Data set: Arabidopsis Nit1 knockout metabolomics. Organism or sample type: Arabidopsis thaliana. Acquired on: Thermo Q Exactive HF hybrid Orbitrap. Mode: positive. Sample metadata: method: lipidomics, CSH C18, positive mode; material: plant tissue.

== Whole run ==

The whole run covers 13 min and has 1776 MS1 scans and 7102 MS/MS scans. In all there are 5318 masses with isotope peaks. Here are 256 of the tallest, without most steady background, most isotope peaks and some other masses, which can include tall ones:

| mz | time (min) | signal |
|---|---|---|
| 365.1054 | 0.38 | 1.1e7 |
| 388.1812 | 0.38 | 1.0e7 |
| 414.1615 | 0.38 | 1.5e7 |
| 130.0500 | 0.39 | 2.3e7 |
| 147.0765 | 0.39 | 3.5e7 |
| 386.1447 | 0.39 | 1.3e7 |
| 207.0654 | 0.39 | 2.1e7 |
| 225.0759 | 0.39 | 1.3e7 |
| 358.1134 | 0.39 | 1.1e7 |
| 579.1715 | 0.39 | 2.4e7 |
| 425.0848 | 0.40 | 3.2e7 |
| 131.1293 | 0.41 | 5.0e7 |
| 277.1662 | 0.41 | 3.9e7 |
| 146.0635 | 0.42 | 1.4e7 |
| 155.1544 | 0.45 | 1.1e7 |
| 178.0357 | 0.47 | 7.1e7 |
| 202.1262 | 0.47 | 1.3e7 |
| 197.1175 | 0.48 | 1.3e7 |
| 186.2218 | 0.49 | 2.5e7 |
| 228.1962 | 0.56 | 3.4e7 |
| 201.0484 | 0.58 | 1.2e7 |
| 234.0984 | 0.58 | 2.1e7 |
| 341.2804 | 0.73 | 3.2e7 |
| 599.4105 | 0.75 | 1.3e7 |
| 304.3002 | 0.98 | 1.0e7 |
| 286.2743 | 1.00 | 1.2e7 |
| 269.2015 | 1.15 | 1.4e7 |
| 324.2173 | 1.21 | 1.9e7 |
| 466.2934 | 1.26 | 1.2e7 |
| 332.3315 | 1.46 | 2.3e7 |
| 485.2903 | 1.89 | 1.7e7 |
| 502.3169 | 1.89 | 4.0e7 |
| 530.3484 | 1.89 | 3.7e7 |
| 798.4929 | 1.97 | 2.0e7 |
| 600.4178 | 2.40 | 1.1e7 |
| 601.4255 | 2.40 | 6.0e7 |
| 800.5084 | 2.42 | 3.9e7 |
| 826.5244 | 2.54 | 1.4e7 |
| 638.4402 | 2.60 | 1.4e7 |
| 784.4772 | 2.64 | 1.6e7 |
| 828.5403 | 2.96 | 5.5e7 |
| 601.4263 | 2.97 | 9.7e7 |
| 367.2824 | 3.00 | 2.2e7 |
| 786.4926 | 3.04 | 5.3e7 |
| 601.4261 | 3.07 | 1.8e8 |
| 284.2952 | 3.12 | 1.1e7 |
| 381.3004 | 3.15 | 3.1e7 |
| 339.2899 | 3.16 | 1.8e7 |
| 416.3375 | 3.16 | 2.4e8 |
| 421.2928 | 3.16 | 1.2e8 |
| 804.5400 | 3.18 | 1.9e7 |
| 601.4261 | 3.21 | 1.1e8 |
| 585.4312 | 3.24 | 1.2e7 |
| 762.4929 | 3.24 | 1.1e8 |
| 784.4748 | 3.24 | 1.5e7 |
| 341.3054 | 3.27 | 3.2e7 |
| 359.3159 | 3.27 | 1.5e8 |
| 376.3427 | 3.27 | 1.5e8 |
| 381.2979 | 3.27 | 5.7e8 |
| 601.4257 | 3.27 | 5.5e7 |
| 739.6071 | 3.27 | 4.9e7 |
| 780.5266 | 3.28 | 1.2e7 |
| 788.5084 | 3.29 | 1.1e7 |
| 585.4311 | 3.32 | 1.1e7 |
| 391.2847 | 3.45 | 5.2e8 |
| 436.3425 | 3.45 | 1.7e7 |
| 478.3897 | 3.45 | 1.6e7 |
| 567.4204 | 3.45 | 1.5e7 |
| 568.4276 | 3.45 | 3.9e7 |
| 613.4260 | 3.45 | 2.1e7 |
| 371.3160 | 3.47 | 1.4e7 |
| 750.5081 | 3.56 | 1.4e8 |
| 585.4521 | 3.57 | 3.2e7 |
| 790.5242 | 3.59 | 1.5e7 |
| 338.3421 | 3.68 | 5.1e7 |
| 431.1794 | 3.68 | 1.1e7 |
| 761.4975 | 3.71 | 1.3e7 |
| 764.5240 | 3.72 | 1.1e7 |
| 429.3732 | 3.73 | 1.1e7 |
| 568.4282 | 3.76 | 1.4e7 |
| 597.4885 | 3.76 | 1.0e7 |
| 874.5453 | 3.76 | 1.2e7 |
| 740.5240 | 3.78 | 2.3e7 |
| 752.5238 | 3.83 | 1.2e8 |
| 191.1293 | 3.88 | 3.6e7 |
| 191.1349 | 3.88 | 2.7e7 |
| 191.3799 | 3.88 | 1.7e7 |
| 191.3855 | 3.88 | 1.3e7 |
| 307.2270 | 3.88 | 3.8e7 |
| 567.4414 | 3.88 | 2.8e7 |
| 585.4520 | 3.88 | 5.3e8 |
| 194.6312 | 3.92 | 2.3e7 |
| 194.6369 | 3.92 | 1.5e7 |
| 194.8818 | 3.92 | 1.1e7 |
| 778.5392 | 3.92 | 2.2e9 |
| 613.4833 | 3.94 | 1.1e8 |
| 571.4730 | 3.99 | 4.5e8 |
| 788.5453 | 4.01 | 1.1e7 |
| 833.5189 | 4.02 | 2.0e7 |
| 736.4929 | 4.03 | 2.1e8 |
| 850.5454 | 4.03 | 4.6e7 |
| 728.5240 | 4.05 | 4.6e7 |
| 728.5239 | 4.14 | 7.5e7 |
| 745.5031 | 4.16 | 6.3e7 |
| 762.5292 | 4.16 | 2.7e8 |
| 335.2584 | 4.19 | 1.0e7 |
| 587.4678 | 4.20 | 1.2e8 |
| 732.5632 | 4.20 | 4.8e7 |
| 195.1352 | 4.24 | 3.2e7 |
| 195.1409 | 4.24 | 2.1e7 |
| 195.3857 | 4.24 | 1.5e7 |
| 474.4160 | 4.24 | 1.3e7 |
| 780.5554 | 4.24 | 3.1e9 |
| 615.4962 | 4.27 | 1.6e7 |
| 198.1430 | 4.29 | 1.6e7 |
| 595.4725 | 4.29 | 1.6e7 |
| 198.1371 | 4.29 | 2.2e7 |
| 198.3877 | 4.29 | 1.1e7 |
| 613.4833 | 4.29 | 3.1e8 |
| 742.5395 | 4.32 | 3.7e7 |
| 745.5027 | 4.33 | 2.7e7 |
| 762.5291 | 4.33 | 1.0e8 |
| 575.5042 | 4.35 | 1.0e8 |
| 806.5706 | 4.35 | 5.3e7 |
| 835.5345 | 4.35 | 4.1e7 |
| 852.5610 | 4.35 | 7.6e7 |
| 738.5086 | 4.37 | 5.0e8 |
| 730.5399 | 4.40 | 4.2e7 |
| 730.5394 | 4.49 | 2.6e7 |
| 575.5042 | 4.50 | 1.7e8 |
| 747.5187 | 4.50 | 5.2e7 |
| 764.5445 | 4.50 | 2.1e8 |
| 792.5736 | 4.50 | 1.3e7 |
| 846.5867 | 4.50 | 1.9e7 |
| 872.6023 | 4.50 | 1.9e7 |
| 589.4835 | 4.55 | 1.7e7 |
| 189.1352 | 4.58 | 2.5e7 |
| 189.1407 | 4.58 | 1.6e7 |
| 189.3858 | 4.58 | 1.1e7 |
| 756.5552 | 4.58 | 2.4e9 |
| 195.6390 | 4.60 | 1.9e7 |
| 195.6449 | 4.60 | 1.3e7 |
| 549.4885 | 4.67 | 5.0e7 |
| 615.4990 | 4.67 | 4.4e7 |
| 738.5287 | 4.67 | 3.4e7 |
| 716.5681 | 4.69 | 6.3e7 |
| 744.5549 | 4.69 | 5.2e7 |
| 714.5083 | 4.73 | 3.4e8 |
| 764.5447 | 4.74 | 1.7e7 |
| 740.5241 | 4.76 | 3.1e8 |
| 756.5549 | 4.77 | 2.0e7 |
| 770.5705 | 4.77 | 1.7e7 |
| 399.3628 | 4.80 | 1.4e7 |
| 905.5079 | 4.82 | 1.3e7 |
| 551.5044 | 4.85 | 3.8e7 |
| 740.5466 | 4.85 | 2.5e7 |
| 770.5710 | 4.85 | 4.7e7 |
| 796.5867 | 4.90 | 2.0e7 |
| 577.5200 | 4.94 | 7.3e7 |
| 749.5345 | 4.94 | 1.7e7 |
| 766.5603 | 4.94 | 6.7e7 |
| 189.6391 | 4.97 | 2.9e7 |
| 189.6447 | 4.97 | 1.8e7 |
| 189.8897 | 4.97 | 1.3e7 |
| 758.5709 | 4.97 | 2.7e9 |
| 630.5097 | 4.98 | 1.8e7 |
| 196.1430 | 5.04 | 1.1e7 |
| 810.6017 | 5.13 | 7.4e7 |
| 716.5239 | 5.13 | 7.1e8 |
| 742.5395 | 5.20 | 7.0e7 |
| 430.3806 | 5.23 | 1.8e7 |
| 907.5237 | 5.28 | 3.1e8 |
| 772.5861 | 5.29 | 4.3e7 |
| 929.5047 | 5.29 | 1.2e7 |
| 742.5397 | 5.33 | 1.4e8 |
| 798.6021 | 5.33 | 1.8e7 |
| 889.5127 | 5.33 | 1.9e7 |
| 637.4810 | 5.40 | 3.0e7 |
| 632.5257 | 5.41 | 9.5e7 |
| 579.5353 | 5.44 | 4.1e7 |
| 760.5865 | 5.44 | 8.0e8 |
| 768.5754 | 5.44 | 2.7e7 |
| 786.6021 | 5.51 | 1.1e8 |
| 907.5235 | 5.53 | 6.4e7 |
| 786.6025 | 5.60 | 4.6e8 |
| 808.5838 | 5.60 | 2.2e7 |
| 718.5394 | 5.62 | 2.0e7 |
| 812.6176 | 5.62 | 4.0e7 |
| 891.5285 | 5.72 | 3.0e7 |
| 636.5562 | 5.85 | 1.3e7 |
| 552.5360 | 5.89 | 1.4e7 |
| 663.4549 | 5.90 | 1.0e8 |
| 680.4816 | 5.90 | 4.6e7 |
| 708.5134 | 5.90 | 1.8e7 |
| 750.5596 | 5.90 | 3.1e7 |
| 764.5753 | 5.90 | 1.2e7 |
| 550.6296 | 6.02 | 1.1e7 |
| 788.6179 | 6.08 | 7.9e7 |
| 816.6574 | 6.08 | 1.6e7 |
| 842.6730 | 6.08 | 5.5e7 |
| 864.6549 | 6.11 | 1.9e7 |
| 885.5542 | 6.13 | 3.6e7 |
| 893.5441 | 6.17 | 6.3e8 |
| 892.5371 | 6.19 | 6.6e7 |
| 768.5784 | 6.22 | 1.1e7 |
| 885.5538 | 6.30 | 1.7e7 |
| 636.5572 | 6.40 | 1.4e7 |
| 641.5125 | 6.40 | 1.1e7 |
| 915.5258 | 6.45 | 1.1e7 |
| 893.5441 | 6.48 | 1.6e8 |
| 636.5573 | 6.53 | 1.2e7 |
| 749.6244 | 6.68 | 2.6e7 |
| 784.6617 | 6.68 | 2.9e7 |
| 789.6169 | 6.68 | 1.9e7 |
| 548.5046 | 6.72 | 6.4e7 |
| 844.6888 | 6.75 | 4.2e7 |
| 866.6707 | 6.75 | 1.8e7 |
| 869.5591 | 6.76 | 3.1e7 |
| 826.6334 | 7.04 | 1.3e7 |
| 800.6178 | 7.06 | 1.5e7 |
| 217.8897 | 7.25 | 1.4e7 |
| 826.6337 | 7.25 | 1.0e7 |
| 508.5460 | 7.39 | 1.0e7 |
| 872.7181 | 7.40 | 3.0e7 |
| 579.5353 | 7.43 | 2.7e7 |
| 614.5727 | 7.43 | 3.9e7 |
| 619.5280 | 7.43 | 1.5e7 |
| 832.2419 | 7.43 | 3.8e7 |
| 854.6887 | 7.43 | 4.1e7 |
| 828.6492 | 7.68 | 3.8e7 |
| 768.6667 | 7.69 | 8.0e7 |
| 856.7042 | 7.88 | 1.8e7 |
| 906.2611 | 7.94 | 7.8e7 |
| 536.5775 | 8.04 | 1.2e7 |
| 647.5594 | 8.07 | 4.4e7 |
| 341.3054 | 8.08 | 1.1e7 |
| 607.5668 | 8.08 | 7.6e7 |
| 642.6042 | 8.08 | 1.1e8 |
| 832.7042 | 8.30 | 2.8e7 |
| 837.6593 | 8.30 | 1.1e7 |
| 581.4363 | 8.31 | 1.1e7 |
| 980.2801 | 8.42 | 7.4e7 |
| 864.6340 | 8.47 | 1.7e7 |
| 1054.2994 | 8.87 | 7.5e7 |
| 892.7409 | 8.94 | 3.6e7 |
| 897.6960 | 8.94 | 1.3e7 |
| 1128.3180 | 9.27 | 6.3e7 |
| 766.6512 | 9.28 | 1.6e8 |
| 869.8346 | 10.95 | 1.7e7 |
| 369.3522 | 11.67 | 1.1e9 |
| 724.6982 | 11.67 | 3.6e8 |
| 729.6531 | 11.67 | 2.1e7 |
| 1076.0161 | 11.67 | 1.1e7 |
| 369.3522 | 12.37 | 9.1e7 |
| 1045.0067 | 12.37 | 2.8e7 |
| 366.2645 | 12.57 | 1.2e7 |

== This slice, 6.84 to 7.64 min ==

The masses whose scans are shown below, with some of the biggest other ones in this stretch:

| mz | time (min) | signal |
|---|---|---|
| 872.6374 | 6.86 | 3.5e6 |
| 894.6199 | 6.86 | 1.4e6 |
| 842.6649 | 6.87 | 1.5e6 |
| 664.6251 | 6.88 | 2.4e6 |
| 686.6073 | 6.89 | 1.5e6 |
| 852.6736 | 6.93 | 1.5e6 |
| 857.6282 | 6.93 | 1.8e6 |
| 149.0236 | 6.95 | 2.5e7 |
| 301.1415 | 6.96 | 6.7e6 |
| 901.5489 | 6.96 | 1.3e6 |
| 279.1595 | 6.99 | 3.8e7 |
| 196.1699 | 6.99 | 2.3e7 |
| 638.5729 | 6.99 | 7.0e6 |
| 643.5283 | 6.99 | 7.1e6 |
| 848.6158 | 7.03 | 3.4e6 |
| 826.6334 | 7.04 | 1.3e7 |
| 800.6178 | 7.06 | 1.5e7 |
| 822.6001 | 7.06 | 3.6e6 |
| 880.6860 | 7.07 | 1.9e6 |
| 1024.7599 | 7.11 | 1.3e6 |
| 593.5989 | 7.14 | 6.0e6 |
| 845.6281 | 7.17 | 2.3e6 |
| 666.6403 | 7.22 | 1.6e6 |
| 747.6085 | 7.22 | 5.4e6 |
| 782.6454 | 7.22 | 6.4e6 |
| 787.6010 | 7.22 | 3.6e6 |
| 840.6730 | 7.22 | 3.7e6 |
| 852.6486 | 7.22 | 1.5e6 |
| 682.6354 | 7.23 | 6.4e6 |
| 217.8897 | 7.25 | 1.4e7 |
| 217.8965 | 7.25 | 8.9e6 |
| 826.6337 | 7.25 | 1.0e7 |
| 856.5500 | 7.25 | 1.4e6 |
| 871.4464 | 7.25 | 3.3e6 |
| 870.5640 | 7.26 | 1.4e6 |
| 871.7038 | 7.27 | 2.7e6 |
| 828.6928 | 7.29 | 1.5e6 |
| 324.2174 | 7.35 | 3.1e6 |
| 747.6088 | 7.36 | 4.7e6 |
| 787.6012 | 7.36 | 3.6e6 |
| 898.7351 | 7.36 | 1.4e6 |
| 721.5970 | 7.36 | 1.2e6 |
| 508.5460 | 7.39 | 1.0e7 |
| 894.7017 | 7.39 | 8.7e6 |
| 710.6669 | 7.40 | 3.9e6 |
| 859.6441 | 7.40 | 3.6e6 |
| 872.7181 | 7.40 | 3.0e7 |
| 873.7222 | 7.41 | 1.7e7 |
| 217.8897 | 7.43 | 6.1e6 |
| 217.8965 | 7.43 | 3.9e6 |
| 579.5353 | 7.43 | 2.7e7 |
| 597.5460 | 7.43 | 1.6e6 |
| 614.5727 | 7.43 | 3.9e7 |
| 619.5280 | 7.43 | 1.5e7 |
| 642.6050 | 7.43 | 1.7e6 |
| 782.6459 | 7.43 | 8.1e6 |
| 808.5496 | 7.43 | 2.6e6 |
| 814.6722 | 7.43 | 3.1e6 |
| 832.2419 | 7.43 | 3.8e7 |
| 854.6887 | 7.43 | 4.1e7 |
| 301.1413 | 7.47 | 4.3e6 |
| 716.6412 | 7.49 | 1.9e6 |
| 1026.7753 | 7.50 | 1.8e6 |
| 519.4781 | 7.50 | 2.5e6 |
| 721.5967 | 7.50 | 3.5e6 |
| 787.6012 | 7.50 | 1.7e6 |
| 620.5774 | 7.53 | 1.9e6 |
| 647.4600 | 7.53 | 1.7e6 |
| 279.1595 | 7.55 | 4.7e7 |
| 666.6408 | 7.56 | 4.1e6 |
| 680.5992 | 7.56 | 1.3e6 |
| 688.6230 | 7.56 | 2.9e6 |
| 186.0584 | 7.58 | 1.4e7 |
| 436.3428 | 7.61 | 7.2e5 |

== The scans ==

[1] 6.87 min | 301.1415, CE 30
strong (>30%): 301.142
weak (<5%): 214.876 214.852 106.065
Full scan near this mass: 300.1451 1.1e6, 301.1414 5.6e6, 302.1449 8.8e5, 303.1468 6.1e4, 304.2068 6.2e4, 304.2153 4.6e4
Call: Tentative composition C16H22NaO4+. This scan alone may not settle the call.

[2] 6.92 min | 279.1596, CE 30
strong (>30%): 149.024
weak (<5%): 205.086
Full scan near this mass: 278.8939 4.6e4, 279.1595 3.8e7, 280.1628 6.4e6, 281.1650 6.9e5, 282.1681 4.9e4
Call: Tentatively Dibutyl phthalate, CCCCOC(=O)c1ccccc1C(=O)OCCCC or a related isomer (C16H22O4, [M+H]+). Estimated probability 0.61.
Assigned peaks:
- 149.024: C8H5O3+ loss of C8H18O
Chance of each structure for C16H22O4 [M+H]+:
- Dibutyl phthalate, CCCCOC(=O)c1ccccc1C(=O)OCCCC, p=0.47
- Diisobutyl phthalate, CC(C)COC(=O)c1ccccc1C(=O)OCC(C)C, p=0.07
- Octyl hydrogen phthalate, CCCCCCCCOC(=O)c1ccccc1C(=O)O, p=0.05
- other, p=0.41

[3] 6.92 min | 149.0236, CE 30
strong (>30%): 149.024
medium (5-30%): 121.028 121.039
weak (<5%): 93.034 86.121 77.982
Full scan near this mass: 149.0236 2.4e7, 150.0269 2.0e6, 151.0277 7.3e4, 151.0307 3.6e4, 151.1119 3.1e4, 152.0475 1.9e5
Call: Ion formula C8H5O3+; adduct and structure open. Estimated probability 1.00.
Assigned peaks:
- 93.034: C6H5O+ loss of C2O2
- 121.028: C7H5O2+ loss of CO
- 149.024: C8H5O3+ precursor

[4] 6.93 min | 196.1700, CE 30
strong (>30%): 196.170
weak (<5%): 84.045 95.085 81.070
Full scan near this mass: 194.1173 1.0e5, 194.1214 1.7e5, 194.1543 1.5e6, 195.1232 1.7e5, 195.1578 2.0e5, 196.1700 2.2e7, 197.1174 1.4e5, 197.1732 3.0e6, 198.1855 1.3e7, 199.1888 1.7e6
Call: Ion formula C12H22NO+; adduct and structure open. Estimated probability 1.00.
Assigned peaks:
- 81.070: C6H9+ loss of C6H13NO
- 84.045: C4H6NO+ loss of C8H16
- 95.085: C7H11+ loss of C5H11NO
- 196.170: C12H22NO+ precursor

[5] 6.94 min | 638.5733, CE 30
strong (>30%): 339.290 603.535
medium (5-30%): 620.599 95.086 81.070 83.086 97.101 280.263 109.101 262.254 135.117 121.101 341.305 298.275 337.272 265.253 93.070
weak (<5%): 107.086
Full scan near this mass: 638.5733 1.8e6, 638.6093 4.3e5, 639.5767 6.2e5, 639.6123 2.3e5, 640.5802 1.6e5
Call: Fragments are those of a diacylglycerol. Mass fits DG 18:1_18:1, C39H72O5, as [M+NH4]+. Double-bond positions are not determined.
Assigned peaks:
- 81.070: C6H9+
- 83.086: C6H11+
- 93.070: C7H9+
- 95.086: C7H11+
- 97.101: C7H13+
- 109.101: C8H13+
- 121.101: C9H13+
- 135.117: C10H15+
- 262.254: C18H32N+
- 265.253: C18H33O+
- 280.263: C18H34NO+
- 298.275: C18H36NO2+
- 339.290: C21H39O3+
- 341.305: C21H41O3+
- 603.535: C39H71O4+ loss of H2O + NH3

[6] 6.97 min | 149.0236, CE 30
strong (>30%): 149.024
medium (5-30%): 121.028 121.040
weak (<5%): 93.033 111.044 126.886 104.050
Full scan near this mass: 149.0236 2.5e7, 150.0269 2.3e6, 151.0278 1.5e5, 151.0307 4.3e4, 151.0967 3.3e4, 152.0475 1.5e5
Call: Ion formula C8H5O3+; adduct and structure open. Estimated probability 1.00.
Assigned peaks:
- 93.033: C6H5O+ loss of C2O2
- 121.028: C7H5O2+ loss of CO
- 149.024: C8H5O3+ precursor

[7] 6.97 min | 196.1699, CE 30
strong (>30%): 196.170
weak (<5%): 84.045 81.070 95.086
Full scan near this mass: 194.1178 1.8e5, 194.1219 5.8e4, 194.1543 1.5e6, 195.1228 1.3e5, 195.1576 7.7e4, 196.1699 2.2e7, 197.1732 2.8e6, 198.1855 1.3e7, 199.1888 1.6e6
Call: Ion formula C12H22NO+; adduct and structure open. Estimated probability 1.00.
Assigned peaks:
- 81.070: C6H9+ loss of C6H13NO
- 84.045: C4H6NO+ loss of C8H16
- 95.086: C7H11+ loss of C5H11NO
- 196.170: C12H22NO+ precursor

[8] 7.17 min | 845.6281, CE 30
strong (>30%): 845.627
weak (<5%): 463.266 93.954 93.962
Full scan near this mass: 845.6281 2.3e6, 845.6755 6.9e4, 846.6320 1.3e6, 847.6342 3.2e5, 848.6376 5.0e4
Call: [M+Na]+ of C52H86O7; probably CCC=CCC=CCC=CCCCCCCCC(=O)OCC1OC(OC2CCC3(C)C(=CCC4C3CCC3(C)C(C(C)CCC(C)C(C)C)CCC43)C2)C(O)C(O)C1O or a near isomer.

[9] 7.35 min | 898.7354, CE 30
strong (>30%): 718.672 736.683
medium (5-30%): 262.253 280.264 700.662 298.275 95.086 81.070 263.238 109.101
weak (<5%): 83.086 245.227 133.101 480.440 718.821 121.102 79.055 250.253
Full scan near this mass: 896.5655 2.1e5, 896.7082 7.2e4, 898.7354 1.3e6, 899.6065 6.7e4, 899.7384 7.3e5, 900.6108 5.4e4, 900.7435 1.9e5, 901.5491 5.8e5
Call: Tentatively the lipid HexCer 46:2;O4 (C52H99NO10, [M+H]+). Estimated probability 0.63.
Assigned peaks:
- 81.070: C6H9+
- 83.086: C6H11+
- 95.086: C7H11+
- 109.101: C8H13+
- 262.253: C18H32N+
- 263.238: C18H31O+
- 280.264: C18H34NO+
- 298.275: C18H36NO2+
- 700.662: C46H86NO3+ loss of C6H14O7
- 718.672: C46H88NO4+ loss of C6H12O6
- 736.683: C46H90NO5+ loss of C6H10O5

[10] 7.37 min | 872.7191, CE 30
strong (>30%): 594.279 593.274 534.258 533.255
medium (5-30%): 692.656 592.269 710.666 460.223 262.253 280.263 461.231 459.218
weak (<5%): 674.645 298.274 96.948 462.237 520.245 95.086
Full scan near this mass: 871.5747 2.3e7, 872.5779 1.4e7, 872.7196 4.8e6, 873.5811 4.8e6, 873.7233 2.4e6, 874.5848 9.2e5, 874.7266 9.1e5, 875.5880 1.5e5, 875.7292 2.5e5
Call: Tentative composition C50H98NO10+. This ion alone may not settle the call. Much of the strong signal is not assigned to this ion. The spectrum may be mixed.

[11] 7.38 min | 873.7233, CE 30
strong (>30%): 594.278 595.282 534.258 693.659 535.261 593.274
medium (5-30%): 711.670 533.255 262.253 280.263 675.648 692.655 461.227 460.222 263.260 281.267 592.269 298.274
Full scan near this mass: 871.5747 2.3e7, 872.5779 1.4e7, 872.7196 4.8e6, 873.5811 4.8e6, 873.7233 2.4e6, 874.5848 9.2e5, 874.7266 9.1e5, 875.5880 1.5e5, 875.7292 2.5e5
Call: Mass differences fit C6H12O6 to 693.659. No formula scored well. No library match. The spectrum may be mixed.

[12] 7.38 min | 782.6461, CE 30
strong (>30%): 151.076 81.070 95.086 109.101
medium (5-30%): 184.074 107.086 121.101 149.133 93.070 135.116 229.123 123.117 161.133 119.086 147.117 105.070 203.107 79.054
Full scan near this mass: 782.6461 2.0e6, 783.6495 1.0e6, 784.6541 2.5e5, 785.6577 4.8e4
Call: Tentative composition C53H84NO3+. Estimated probability 0.61.
Assigned peaks:
- 79.054: C6H7+
- 81.070: C6H9+
- 93.070: C7H9+
- 95.086: C7H11+
- 105.070: C8H9+
- 107.086: C8H11+
- 109.101: C8H13+
- 119.086: C9H11+
- 121.101: C9H13+
- 123.117: C9H15+
- 135.116: C10H15+
- 147.117: C11H15+
- 149.133: C11H17+
- 151.076: C9H11O2+
- 161.133: C12H17+
- 203.107: C13H15O2+
- 229.123: C15H17O2+
Chance of each structure for C53H80O3 [M+NH4]+:
- CC(C)=CCCC(C)=CCCC(C)=CCCC(C)=CCCC(C)=CCCC(C)=CCCC(C)=CCCC(C)=CC(O)CC(C)=CCC1=CC(=O)C(C)=C(C)C1=O, p=0.14
- other, p=0.86

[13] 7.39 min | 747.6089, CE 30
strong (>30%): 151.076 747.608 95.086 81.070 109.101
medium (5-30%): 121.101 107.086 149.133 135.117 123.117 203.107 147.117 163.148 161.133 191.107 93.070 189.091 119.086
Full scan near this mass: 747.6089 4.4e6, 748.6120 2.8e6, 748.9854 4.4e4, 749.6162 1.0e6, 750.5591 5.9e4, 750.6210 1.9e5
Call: Ranked ion formulas (unconfirmed): C53H79O2+ 0.82. If right, neutral C53H78O2, [M+H]+. Assuming C53H79O2+: fragment formulas: 203.107 C13H15O2+, 191.107 C12H15O2+, 189.091 C12H13O2+, 163.148 C12H19+, 161.133 C12H17+, 151.076 C9H11O2+, 149.133 C11H17+, 147.117 C11H15+, 135.117 C10H15+, 123.117 C9H15+, 121.101 C9H13+, 119.086 C9H11+, 109.101 C8H13+, 107.086 C8H11+, 95.086 C7H11+, 93.070 C7H9+, 81.070 C6H9+. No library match.

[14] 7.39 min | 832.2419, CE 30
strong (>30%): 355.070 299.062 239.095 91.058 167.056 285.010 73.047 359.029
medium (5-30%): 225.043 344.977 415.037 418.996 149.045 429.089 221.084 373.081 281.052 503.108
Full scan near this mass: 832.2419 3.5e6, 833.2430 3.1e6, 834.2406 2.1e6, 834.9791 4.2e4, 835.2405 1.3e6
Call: Likely siloxane background ion. Estimated probability 0.95.

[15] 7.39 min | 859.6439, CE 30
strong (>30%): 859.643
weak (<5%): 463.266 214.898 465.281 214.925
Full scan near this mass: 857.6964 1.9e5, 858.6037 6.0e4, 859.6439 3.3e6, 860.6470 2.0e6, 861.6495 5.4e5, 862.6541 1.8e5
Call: [M+Na]+ of C53H88O7; probably CCC=CCC=CCC=CCCCCCCCC(=O)OCC1OC(OC2CCC3(C)C(=CCC4C3CCC3(C)C(C(C)CCC(CC)C(C)C)CCC43)C2)C(O)C(O)C1O or a near isomer. This ion alone may not settle the call. Estimated probability 0.86.
Assigned peaks:
- 463.266: C24H40NaO7+
- 859.643: C53H88NaO7+ precursor

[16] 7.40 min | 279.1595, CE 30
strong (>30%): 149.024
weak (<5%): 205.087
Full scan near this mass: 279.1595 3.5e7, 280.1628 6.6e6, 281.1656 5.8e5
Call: Tentatively Dibutyl phthalate, CCCCOC(=O)c1ccccc1C(=O)OCCCC or a related isomer (C16H22O4, [M+H]+). Estimated probability 0.64.
Assigned peaks:
- 149.024: C8H5O3+ loss of C8H18O
Chance of each structure for C16H22O4 [M+H]+:
- Dibutyl phthalate, CCCCOC(=O)c1ccccc1C(=O)OCCCC, p=0.48
- Diisobutyl phthalate, CC(C)COC(=O)c1ccccc1C(=O)OCC(C)C, p=0.08
- Octyl hydrogen phthalate, CCCCCCCCOC(=O)c1ccccc1C(=O)O, p=0.05
- MEHP, CCCCC(CC)COC(=O)c1ccccc1C(=O)O, p=0.04
- other, p=0.35

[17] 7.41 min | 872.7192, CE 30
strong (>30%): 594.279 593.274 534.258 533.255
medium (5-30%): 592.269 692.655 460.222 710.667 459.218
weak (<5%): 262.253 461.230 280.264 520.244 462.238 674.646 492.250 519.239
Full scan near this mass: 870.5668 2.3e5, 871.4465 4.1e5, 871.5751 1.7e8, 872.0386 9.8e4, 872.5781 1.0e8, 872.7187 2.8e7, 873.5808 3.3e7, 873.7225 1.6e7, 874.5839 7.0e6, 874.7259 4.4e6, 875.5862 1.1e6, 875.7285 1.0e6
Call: Tentative composition C50H98NO10+. This ion alone may not settle the call. Much of the strong signal is not assigned to this ion. The spectrum may be mixed.

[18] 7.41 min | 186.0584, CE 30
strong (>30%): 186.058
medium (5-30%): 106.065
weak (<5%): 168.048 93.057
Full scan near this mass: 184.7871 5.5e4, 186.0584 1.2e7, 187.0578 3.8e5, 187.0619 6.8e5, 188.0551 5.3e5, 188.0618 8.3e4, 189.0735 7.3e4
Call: Tentative composition C8H12NO2S+. The call may need more than this one scan. Estimated probability 0.81.
Assigned peaks:
- 93.057: C6H7N+•
- 106.065: C7H8N+ loss of CH4O2S
- 168.048: C8H10NOS+ loss of H2O
- 186.058: C8H12NO2S+ precursor

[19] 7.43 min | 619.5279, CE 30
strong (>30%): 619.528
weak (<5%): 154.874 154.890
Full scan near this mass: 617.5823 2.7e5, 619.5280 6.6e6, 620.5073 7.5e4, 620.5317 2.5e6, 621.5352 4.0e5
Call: Ion formula C37H72NaO5+; adduct and structure open. This ion alone may not settle the call.

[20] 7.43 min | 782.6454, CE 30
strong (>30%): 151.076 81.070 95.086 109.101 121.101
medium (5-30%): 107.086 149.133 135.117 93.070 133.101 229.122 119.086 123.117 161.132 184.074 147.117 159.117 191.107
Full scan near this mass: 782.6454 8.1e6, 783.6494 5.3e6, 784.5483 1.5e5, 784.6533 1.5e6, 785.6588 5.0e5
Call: Tentative composition C53H84NO3+. Estimated probability 0.61.
Assigned peaks:
- 81.070: C6H9+
- 93.070: C7H9+
- 95.086: C7H11+
- 107.086: C8H11+
- 109.101: C8H13+
- 119.086: C9H11+
- 121.101: C9H13+
- 123.117: C9H15+
- 133.101: C10H13+
- 135.117: C10H15+
- 147.117: C11H15+
- 149.133: C11H17+
- 151.076: C9H11O2+
- 159.117: C12H15+
- 161.132: C12H17+
- 191.107: C12H15O2+
- 229.122: C15H17O2+
Chance of each structure for C53H80O3 [M+NH4]+:
- CC(C)=CCCC(C)=CCCC(C)=CCCC(C)=CCCC(C)=CCCC(C)=CCCC(C)=CCCC(C)=CC(O)CC(C)=CCC1=CC(=O)C(C)=C(C)C1=O, p=0.14
- other, p=0.86

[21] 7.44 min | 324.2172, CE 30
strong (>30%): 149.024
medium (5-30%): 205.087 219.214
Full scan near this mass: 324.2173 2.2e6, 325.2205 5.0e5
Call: Likely formula C18H26O4 ([M+NH4]+, ion C18H30NO4+). Estimated probability 0.96. Likely class: Benzene and substituted derivatives.
Assigned peaks:
- 149.024: C8H5O3+
Chance of each structure for C18H26O4 [M+NH4]+:
- 1-O-butyl 2-O-hexyl benzene-1,2-dicarboxylate, CCCCCCOC(=O)c1ccccc1C(=O)OCCCC, p=0.13
- other, p=0.87

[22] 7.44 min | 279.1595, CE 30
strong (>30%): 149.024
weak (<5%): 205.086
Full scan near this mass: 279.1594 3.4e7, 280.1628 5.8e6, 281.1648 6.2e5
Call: Tentatively Dibutyl phthalate, CCCCOC(=O)c1ccccc1C(=O)OCCCC or a related isomer (C16H22O4, [M+H]+). Estimated probability 0.64.
Assigned peaks:
- 149.024: C8H5O3+ loss of C8H18O
Chance of each structure for C16H22O4 [M+H]+:
- Dibutyl phthalate, CCCCOC(=O)c1ccccc1C(=O)OCCCC, p=0.48
- Diisobutyl phthalate, CC(C)COC(=O)c1ccccc1C(=O)OCC(C)C, p=0.07
- Octyl hydrogen phthalate, CCCCCCCCOC(=O)c1ccccc1C(=O)O, p=0.05
- MEHP, CCCCC(CC)COC(=O)c1ccccc1C(=O)O, p=0.03
- other, p=0.37

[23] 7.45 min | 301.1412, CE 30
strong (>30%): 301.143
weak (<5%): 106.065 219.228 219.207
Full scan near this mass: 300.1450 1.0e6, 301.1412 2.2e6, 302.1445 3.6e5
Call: Tentative composition C16H22NaO4+. This scan alone may not settle the call.

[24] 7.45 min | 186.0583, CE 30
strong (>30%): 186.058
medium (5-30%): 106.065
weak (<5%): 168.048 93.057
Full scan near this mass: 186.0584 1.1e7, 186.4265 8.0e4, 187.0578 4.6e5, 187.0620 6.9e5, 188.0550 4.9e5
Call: Tentative composition C8H12NO2S+. The call may need more than this one scan. Estimated probability 0.71.
Assigned peaks:
- 93.057: C6H7N+•
- 106.065: C7H8N+ loss of CH4O2S
- 168.048: C8H10NOS+ loss of H2O
- 186.058: C8H12NO2S+ precursor

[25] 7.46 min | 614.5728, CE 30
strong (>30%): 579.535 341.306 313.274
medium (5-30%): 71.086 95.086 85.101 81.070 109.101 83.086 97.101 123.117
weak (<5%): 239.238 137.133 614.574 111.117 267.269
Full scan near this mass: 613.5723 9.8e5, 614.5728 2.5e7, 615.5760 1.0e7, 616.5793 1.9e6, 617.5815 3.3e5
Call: Elutes with scan 19, and together they fit one molecule, C37H72O5, as [M+Na]+ there and [M+NH4]+ here. Fragments are those of a diacylglycerol. Mass fits DG 16:0_18:0, C37H72O5, as [M+NH4]+.
Assigned peaks:
- 71.086: C5H11+
- 81.070: C6H9+
- 83.086: C6H11+
- 85.101: C6H13+
- 95.086: C7H11+
- 97.101: C7H13+
- 109.101: C8H13+
- 123.117: C9H15+
- 239.238: C16H31O+
- 313.274: C19H37O3+
- 341.306: C21H41O3+
- 579.535: C37H71O4+ loss of H2O + NH3
- 614.574: C37H76NO5+ precursor

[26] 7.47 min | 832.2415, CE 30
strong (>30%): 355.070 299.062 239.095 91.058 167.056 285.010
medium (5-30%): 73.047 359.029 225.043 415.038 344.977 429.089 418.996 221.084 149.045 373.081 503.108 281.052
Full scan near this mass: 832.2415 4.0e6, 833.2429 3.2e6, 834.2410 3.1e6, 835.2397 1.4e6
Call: Likely siloxane background ion. Estimated probability 0.95.

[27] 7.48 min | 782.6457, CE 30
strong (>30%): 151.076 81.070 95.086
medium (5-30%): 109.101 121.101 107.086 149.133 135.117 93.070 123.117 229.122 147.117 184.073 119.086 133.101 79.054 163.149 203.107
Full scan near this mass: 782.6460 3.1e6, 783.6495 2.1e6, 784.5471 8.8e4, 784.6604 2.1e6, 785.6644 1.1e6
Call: Tentative composition C53H84NO3+. Estimated probability 0.61.
Assigned peaks:
- 79.054: C6H7+
- 81.070: C6H9+
- 93.070: C7H9+
- 95.086: C7H11+
- 107.086: C8H11+
- 109.101: C8H13+
- 119.086: C9H11+
- 121.101: C9H13+
- 123.117: C9H15+
- 133.101: C10H13+
- 135.117: C10H15+
- 147.117: C11H15+
- 149.133: C11H17+
- 151.076: C9H11O2+
- 163.149: C12H19+
- 203.107: C13H15O2+
- 229.122: C15H17O2+
Chance of each structure for C53H80O3 [M+NH4]+:
- CC(C)=CCCC(C)=CCCC(C)=CCCC(C)=CCCC(C)=CCCC(C)=CCCC(C)=CCCC(C)=CC(O)CC(C)=CCC1=CC(=O)C(C)=C(C)C1=O, p=0.14
- other, p=0.86

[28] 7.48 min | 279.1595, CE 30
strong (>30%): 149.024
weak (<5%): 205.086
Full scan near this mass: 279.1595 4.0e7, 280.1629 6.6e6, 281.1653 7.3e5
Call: Tentatively Dibutyl phthalate, CCCCOC(=O)c1ccccc1C(=O)OCCCC or a related isomer (C16H22O4, [M+H]+). Estimated probability 0.64.
Assigned peaks:
- 149.024: C8H5O3+ loss of C8H18O
Chance of each structure for C16H22O4 [M+H]+:
- Dibutyl phthalate, CCCCOC(=O)c1ccccc1C(=O)OCCCC, p=0.48
- Diisobutyl phthalate, CC(C)COC(=O)c1ccccc1C(=O)OCC(C)C, p=0.07
- Octyl hydrogen phthalate, CCCCCCCCOC(=O)c1ccccc1C(=O)O, p=0.05
- MEHP, CCCCC(CC)COC(=O)c1ccccc1C(=O)O, p=0.04
- other, p=0.36

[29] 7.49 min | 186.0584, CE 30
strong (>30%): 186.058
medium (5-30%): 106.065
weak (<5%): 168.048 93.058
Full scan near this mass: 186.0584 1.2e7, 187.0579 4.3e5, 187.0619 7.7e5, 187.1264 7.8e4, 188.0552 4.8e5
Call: Tentative composition C8H12NO2S+. The call may need more than this one scan. Estimated probability 0.82.
Assigned peaks:
- 93.058: C6H7N+•
- 106.065: C7H8N+ loss of CH4O2S
- 168.048: C8H10NOS+ loss of H2O
- 186.058: C8H12NO2S+ precursor

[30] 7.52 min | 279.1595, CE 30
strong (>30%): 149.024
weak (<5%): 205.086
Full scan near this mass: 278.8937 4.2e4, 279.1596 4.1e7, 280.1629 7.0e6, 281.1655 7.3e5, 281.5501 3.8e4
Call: Tentatively Dibutyl phthalate, CCCCOC(=O)c1ccccc1C(=O)OCCCC or a related isomer (C16H22O4, [M+H]+). Estimated probability 0.61. Likely class: Benzene and substituted derivatives.
Assigned peaks:
- 149.024: C8H5O3+ loss of C8H18O
Chance of each structure for C16H22O4 [M+H]+:
- Dibutyl phthalate, CCCCOC(=O)c1ccccc1C(=O)OCCCC, p=0.48
- Diisobutyl phthalate, CC(C)COC(=O)c1ccccc1C(=O)OCC(C)C, p=0.07
- Octyl hydrogen phthalate, CCCCCCCCOC(=O)c1ccccc1C(=O)O, p=0.05
- other, p=0.40

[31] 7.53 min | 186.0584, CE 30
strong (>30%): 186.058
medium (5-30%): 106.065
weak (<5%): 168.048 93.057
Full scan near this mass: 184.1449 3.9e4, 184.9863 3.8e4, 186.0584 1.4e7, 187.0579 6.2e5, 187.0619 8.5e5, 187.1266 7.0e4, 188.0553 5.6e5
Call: Tentative composition C8H12NO2S+. The call may need more than this one scan. Estimated probability 0.80.
Assigned peaks:
- 93.057: C6H7N+•
- 106.065: C7H8N+ loss of CH4O2S
- 168.048: C8H10NOS+ loss of H2O
- 186.058: C8H12NO2S+ precursor

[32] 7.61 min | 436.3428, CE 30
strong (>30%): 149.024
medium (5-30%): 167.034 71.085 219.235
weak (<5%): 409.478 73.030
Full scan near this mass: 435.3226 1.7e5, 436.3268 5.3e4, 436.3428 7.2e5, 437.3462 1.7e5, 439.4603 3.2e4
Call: Likely formula C26H42O4 ([M+NH4]+, ion C26H46NO4+). Estimated probability 0.93. Likely class: Benzene and substituted derivatives.
Assigned peaks:
- 71.085: C5H11+
- 149.024: C8H5O3+
- 167.034: C8H7O4+
Chance of each structure for C26H42O4 [M+NH4]+:
- Dinonyl phthalate, CCCCCCCCCOC(=O)c1ccccc1C(=O)OCCCCCCCCC, p=0.11
- Octyl decyl phthalate, CCCCCCCCCCOC(=O)c1ccccc1C(=O)OCCCCCCCC, p=0.05
- 1-O-heptyl 2-O-undecyl benzene-1,2-dicarboxylate, CCCCCCCCCCCOC(=O)c1ccccc1C(=O)OCCCCCCC, p=0.04
- bis(2-ethylheptyl) benzene-1,2-dicarboxylate, CCCCCC(CC)COC(=O)c1ccccc1C(=O)OCC(CC)CCCCC, p=0.03
- other, p=0.77

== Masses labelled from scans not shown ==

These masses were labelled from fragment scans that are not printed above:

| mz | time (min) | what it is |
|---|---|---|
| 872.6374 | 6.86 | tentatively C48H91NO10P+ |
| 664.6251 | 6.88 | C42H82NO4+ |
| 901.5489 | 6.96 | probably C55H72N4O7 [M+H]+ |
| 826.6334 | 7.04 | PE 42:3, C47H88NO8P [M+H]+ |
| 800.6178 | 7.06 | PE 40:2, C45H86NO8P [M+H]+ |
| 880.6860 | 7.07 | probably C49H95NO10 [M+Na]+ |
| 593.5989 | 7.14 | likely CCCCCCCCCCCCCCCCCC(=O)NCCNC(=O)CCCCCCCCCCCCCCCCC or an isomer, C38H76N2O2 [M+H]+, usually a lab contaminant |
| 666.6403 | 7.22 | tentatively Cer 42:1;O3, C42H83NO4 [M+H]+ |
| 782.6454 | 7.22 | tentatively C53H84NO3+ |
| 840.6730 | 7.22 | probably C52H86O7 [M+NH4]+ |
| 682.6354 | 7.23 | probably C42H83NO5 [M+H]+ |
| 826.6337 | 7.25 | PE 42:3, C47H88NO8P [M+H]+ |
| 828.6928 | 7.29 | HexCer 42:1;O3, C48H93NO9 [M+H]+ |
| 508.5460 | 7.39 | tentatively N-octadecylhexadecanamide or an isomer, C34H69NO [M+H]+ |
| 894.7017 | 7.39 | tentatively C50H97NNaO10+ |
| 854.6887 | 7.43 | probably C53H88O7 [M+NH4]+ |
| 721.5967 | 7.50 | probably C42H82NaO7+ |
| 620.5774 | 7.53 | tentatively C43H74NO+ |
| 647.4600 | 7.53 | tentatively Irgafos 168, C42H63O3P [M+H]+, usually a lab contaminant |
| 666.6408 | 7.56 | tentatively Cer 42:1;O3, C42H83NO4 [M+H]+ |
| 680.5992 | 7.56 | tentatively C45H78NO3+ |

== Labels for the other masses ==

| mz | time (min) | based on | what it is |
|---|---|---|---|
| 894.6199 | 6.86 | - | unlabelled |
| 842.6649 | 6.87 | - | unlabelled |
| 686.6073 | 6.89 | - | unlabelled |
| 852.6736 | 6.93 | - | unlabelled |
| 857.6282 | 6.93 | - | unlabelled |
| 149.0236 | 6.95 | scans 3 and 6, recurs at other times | C8H5O3+ (perhaps background, or a peak's tail) |
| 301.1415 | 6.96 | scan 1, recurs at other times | tentatively C16H22NaO4+ (perhaps background, or a peak's tail) |
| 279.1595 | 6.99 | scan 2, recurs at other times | tentatively Dibutyl phthalate or an isomer, C16H22O4 [M+H]+, usually a lab contaminant (perhaps background, or a peak's tail) |
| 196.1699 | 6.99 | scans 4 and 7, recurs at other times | C12H22NO+ (perhaps background, or a peak's tail) |
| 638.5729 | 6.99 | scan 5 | DG 18:1_18:1, C39H72O5 [M+NH4]+ |
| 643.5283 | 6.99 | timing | probably [M+Na]+ of the molecule that gives 638.5729 (DG 18:1_18:1) |
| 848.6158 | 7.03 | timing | probably [M+Na]+ of the molecule that gives 826.6334 (PE 42:3) |
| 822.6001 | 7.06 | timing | probably [M+Na]+ of the molecule that gives 800.6178 (PE 40:2) |
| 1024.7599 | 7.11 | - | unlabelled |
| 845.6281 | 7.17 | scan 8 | likely CCC=CCC=CCC=CCCCCCCCC(=O)OCC1OC(OC2CCC3(C)C(=CCC4C3CCC3(C)C(C(C)CCC(C)C(C)C)CCC43)C2)C(O)C(O)C1O or an isomer, C52H86O7 [M+Na]+ |
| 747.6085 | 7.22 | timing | probably [M+H-H2O]+ of the molecule that gives 782.6454 (tentatively C53H80O3) |
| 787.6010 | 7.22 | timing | probably [M+Na]+ of the molecule that gives 782.6454 (tentatively C53H80O3) |
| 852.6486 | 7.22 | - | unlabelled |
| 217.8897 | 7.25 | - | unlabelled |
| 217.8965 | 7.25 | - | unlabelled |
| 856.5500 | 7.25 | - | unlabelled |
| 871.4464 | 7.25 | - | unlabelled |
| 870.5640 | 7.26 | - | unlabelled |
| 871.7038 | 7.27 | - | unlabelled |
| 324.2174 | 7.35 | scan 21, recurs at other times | probably C18H26O4 [M+NH4]+ (perhaps background, or a peak's tail) |
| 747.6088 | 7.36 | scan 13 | unlabelled |
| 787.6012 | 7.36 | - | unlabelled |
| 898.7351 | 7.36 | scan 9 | tentatively HexCer 46:2;O4, C52H99NO10 [M+H]+ |
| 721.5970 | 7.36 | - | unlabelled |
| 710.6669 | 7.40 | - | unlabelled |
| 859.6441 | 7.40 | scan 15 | likely CCC=CCC=CCC=CCCCCCCCC(=O)OCC1OC(OC2CCC3(C)C(=CCC4C3CCC3(C)C(C(C)CCC(CC)C(C)C)CCC43)C2)C(O)C(O)C1O or an isomer, C53H88O7 [M+Na]+ |
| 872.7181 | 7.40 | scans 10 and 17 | tentatively C50H98NO10+ (the spectrum may be mixed) |
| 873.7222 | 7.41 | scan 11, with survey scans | probably an isotope peak of 872.7181 |
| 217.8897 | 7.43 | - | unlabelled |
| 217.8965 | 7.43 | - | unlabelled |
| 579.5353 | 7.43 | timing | probably [M+H-H2O]+ of the molecule that gives 614.5727 (DG 16:0_18:0) |
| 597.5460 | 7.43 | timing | probably [M+H]+ of the molecule that gives 614.5727 (DG 16:0_18:0) |
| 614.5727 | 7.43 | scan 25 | DG 16:0_18:0, C37H72O5 [M+NH4]+ |
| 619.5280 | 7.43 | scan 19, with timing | probably [M+Na]+ of the molecule that gives 614.5727 (DG 16:0_18:0) |
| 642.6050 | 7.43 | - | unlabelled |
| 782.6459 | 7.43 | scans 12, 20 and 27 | tentatively C53H84NO3+ |
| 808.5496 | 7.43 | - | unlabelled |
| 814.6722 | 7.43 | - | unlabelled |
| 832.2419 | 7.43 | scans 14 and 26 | probably a siloxane background ion |
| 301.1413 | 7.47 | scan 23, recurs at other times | tentatively C16H22NaO4+ (perhaps background, or a peak's tail) |
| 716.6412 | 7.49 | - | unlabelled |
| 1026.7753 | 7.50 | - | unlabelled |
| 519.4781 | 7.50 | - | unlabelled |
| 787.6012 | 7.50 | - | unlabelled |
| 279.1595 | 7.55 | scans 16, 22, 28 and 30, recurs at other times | tentatively Dibutyl phthalate or an isomer, C16H22O4 [M+H]+, usually a lab contaminant (perhaps background, or a peak's tail) |
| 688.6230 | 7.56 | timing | probably [M+Na]+ of the molecule that gives 666.6408 (tentatively Cer 42:1;O3) |
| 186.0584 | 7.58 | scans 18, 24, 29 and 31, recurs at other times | tentatively C8H12NO2S+ (perhaps background, or a peak's tail) |
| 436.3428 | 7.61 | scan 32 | probably C26H42O4 [M+NH4]+ |

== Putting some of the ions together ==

- At 6.99 min, 2 masses probably come from one molecule, DG 18:1_18:1 (C39H72O5): 638.5729 [M+NH4]+ and 643.5283 [M+Na]+.
- At 7.04 min, 2 masses probably come from one molecule, PE 42:3 (C47H88NO8P): 826.6334 [M+H]+ and 848.6158 [M+Na]+.
- At 7.06 min, 2 masses probably come from one molecule, PE 40:2 (C45H86NO8P): 800.6178 [M+H]+ and 822.6001 [M+Na]+.
- At 7.22 min, 3 masses probably come from one molecule, C53H80O3: 782.6454 [M+NH4]+, 787.6010 [M+Na]+ and 747.6085 [M+H-H2O]+.
- At 7.43 min, 4 masses probably come from one molecule, DG 16:0_18:0 (C37H72O5): 614.5727 [M+NH4]+, 597.5460 [M+H]+, 619.5280 [M+Na]+ and 579.5353 [M+H-H2O]+.
- At 7.56 min, 2 masses probably come from one molecule, tentatively Cer 42:1;O3 (C42H83NO4): 666.6408 [M+H]+ and 688.6230 [M+Na]+.